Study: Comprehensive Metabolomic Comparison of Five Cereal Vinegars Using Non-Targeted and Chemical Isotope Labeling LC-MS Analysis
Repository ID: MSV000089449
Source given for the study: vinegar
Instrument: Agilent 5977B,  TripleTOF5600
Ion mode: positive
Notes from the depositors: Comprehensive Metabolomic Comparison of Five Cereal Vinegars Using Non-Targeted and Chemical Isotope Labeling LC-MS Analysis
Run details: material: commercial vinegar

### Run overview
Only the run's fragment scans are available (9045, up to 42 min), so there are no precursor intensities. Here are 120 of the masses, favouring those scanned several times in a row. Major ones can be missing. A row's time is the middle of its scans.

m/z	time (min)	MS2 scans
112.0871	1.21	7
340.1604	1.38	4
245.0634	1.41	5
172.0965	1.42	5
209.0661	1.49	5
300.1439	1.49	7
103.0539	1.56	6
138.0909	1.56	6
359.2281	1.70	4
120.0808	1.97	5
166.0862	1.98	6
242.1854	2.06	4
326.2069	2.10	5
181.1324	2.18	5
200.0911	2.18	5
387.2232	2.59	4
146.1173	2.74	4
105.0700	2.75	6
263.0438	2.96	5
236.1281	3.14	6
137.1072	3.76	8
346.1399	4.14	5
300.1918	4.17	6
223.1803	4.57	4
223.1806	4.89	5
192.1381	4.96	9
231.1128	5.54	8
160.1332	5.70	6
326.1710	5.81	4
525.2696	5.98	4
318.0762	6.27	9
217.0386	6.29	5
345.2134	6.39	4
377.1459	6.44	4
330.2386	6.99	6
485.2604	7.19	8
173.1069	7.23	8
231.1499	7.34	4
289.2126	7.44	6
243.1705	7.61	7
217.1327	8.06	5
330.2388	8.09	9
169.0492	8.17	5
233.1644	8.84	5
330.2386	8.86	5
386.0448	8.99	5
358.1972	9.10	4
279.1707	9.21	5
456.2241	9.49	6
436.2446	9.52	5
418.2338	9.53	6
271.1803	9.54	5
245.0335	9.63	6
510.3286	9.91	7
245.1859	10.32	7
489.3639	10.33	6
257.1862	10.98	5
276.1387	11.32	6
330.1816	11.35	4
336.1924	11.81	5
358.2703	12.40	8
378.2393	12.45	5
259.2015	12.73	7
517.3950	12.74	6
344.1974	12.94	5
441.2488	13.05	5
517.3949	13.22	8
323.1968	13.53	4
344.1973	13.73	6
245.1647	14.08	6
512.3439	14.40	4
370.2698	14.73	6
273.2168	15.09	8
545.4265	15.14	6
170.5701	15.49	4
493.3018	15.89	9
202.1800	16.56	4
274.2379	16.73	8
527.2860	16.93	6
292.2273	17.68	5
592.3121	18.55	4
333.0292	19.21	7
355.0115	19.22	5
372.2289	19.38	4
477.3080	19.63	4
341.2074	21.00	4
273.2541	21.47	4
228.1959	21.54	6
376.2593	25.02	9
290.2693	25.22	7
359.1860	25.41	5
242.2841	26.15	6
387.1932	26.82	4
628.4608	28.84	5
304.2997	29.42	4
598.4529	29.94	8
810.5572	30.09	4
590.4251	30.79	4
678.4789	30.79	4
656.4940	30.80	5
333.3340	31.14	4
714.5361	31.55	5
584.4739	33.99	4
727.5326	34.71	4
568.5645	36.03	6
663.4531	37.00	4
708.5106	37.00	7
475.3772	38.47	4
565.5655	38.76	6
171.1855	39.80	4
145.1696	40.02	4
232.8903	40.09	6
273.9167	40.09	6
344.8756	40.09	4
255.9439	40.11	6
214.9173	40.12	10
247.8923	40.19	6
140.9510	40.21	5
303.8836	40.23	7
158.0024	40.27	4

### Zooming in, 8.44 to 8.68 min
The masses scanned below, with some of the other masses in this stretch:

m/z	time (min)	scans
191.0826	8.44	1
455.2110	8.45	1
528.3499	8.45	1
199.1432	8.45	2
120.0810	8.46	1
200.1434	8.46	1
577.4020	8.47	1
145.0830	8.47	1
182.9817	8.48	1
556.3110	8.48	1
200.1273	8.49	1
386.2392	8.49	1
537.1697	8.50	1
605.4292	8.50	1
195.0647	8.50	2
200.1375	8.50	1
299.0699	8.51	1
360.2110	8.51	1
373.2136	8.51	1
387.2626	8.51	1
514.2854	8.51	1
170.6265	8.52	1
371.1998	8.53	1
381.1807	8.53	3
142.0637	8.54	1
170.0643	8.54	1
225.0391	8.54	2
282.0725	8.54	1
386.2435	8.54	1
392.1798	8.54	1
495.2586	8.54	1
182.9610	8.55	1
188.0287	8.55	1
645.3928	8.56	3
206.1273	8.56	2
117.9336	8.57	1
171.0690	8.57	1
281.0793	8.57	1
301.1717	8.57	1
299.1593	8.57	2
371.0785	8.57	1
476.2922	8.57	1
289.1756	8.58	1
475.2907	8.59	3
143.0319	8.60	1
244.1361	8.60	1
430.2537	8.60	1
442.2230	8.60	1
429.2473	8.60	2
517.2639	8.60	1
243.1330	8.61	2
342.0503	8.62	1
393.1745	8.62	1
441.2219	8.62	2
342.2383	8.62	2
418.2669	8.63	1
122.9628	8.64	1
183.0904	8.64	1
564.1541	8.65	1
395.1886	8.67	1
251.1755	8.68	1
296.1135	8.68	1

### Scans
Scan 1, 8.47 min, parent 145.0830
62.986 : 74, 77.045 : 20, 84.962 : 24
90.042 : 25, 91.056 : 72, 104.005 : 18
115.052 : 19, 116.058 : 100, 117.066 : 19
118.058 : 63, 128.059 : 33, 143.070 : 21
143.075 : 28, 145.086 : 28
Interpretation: Unknown.

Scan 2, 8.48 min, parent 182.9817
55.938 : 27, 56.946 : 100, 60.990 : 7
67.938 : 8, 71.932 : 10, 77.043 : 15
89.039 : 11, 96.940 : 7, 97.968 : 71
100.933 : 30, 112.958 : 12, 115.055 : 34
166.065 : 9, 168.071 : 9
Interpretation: Likely inorganic or metal-containing ion.

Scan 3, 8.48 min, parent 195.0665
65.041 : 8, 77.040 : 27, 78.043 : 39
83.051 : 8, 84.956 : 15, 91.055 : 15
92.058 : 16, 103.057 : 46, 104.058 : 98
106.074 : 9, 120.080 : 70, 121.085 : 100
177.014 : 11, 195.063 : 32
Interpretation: By mass alone: 91.055 C7H7+, 77.040 C6H5+.

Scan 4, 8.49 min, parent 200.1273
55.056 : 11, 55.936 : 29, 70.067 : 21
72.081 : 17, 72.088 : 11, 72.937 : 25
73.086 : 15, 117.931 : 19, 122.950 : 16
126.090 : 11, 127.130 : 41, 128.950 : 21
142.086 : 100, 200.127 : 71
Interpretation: Composition C10H18NO3+; not identified further.

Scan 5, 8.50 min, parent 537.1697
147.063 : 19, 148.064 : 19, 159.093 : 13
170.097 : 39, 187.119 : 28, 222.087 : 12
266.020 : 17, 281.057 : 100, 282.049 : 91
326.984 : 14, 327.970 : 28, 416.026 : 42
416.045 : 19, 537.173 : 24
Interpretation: Likely siloxane background ion.

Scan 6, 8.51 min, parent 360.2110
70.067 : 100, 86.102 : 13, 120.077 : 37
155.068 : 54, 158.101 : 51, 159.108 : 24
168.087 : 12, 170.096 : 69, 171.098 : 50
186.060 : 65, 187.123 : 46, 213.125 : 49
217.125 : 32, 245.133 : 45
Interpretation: Ion formula probably C16H30N3O6+. This spectrum alone may not be enough to confirm it. Some main peaks are unassigned, so the spectrum may be mixed.

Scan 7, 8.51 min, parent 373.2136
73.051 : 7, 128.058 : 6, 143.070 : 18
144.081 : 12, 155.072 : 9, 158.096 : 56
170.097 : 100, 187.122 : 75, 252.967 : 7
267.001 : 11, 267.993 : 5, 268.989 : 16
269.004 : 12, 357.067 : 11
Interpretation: By mass alone: 170.097 C12H12N+, 144.081 C10H10N+.

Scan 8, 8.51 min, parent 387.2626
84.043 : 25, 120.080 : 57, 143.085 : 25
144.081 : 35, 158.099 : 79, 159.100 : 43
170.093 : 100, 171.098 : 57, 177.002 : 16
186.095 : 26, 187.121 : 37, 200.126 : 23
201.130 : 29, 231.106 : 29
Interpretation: By mass alone: 144.081 C10H10N+.

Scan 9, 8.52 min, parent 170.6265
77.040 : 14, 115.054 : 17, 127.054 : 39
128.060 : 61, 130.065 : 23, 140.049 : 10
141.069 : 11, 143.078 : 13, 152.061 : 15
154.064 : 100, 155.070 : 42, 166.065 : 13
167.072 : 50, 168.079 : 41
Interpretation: No confident match or formula.

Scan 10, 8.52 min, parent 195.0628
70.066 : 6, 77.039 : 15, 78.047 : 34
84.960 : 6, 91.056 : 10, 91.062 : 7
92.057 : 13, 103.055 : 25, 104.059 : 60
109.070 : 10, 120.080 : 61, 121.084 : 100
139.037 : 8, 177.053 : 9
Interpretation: Unassigned.

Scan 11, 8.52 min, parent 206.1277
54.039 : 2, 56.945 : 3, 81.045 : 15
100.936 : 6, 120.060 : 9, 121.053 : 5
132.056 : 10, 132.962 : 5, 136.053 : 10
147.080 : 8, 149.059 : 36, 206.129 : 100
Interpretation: C11H16N3O+; most likely C11H15N3O as [M+H]+. No structure assigned.
Peaks: 206.129 precursor; 149.059 C7H7N3O+•; 147.080 C10H11O+; 132.056 C7H6N3+; 121.053 C7H7NO+•; 81.045 C4H5N2+

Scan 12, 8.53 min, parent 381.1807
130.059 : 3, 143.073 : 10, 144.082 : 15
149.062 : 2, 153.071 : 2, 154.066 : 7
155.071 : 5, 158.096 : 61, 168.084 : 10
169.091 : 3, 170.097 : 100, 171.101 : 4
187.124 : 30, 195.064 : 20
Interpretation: By mass alone: 170.097 C12H12N+, 158.096 C11H12N+, 155.071 C8H11O3+.

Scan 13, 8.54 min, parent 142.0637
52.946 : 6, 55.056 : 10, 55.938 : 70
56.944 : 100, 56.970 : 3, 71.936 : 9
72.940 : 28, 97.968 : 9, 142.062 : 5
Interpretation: Ion formula probably C8H9NNa+. This ion alone may not settle the call. Some main peaks are unassigned, so the spectrum may be mixed.

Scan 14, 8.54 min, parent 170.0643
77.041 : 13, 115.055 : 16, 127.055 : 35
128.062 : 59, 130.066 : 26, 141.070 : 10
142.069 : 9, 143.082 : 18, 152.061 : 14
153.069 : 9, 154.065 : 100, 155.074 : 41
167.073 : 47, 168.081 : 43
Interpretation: Unknown.

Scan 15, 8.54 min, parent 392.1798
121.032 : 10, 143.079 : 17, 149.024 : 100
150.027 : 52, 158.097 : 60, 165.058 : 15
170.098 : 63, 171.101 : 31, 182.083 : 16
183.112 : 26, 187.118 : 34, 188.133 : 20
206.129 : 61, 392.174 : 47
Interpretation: By mass alone: 158.097 C11H12N+.

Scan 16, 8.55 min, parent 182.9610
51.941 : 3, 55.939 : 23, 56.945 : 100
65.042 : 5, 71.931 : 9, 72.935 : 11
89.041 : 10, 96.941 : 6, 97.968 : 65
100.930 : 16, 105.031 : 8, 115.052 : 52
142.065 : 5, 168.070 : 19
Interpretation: Likely inorganic or metal-containing ion.

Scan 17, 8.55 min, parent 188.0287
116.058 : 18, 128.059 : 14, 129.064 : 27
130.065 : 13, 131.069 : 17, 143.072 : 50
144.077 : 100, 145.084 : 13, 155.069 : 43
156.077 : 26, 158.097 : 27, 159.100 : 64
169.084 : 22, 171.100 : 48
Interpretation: Unassigned.

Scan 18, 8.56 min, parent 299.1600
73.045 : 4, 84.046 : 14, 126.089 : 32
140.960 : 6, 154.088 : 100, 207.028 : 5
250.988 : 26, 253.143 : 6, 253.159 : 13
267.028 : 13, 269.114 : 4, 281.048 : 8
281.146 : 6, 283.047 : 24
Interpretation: Composition C14H23N2O5+; not identified further. This scan alone may not settle the call. Some main peaks are unassigned, so the spectrum may be mixed.

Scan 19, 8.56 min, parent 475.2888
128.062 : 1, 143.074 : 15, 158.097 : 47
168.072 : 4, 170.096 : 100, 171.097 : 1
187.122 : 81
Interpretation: By mass alone: 170.096 C12H12N+, 158.097 C11H12N+.

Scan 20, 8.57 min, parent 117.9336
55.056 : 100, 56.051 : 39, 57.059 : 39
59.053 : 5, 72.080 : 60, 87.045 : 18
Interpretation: Not annotated.

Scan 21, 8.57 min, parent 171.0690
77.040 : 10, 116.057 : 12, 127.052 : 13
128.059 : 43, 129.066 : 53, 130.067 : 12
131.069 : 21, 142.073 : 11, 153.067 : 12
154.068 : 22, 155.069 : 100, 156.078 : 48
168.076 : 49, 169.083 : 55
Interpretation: By mass alone: 77.040 C6H5+.

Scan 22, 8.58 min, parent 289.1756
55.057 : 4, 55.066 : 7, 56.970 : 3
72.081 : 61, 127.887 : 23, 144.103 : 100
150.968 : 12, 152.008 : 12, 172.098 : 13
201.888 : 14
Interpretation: Tentative formulas, best first: C13H25N2O5+, score 0.21. By mass alone: 144.103 C7H14NO2+, 72.081 C4H10N+.

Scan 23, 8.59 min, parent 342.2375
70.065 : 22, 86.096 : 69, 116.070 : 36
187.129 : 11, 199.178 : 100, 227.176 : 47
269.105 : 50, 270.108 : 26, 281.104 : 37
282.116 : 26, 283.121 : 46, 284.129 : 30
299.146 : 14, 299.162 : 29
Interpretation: Ion formula probably C17H32N3O4+.

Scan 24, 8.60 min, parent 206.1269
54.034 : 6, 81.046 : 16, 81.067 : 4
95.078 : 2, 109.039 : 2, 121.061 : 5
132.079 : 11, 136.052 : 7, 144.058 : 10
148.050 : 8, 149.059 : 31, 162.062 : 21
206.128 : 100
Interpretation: C11H16N3O+; most likely C11H15N3O as [M+H]+. No structure assigned. This scan alone may not settle the call.
Peaks: 206.128 precursor; 149.059 C7H7N3O+•; 148.050 C7H6N3O+; 144.058 C10H8O+•; 136.052 C6H6N3O+; 109.039 C5H5N2O+; 54.034 C3H4N+

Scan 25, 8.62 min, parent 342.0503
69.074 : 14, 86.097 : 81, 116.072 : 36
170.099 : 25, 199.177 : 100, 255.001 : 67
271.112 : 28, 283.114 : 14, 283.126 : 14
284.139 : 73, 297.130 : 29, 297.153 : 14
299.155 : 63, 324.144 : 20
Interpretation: By mass alone: 116.072 C5H10NO2+, 86.097 C5H12N+.

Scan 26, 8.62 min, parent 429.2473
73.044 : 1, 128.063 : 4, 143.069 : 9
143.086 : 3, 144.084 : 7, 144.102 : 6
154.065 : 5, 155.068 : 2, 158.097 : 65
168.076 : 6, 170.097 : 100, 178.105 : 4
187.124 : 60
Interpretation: By mass alone: 170.097 C12H12N+, 158.097 C11H12N+.

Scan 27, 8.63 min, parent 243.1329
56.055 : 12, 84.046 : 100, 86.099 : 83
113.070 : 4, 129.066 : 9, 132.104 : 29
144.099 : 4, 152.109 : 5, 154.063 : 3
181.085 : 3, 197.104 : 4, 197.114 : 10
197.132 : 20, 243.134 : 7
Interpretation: Ion formula probably C11H19N2O4+. This scan alone may not settle the call. Some main peaks are unassigned, so the spectrum may be mixed.

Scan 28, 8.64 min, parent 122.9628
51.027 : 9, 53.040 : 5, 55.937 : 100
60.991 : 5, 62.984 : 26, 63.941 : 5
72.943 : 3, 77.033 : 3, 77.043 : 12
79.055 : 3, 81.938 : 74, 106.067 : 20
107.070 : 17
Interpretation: Likely inorganic or metal-containing ion.

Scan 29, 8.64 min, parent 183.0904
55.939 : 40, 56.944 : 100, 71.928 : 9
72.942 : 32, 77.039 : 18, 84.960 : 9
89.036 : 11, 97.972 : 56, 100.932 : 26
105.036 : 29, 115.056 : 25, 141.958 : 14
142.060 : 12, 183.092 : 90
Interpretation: Ion formula probably C12H11N2+. This spectrum alone may not be enough to confirm it. Some main peaks are unassigned, so the spectrum may be mixed.

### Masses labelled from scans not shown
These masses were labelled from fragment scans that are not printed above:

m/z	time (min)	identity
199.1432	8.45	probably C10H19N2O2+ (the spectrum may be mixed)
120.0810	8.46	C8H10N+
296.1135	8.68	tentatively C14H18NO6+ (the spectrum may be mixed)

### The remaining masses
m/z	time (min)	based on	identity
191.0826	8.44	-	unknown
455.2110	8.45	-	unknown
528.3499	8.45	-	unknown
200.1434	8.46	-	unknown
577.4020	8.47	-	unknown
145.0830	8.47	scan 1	unknown
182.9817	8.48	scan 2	probably an inorganic or metal-containing ion
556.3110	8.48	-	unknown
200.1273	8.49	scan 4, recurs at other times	probably C10H18NO3+ (perhaps background, or a peak's tail)
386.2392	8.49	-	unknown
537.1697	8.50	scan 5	probably a siloxane background ion
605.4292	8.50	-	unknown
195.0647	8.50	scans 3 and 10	unknown
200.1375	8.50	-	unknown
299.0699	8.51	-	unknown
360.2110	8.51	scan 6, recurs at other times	tentatively C16H30N3O6+ (the spectrum may be mixed) (perhaps background, or a peak's tail)
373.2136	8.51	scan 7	unknown
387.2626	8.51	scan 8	unknown
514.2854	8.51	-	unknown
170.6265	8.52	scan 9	unknown
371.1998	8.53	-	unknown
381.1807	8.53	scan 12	unknown
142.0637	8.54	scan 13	tentatively C8H9NNa+ (the spectrum may be mixed)
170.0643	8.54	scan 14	unknown
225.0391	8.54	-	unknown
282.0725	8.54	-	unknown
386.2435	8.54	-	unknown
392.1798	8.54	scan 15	unknown
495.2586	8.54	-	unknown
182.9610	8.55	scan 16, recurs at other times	probably an inorganic or metal-containing ion (perhaps background, or a peak's tail)
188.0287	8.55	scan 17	unknown
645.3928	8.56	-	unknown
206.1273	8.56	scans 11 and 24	probably C11H15N3O [M+H]+
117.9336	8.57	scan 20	unknown
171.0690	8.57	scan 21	unknown
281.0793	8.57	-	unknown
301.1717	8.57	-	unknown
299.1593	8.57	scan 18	probably C14H23N2O5+ (the spectrum may be mixed)
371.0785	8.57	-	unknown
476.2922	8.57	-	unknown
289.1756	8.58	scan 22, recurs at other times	unknown (perhaps background, or a peak's tail)
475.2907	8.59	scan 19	unknown
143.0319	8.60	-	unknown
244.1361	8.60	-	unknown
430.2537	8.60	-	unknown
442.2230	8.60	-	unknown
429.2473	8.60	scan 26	unknown
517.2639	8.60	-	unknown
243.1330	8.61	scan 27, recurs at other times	tentatively C11H19N2O4+ (the spectrum may be mixed) (perhaps background, or a peak's tail)
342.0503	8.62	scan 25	unknown
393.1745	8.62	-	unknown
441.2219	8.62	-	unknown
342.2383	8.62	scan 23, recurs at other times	tentatively C17H32N3O4+ (perhaps background, or a peak's tail)
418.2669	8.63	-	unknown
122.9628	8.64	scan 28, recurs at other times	probably an inorganic or metal-containing ion (perhaps background, or a peak's tail)
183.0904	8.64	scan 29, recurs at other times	tentatively C12H11N2+ (the spectrum may be mixed) (perhaps background, or a peak's tail)
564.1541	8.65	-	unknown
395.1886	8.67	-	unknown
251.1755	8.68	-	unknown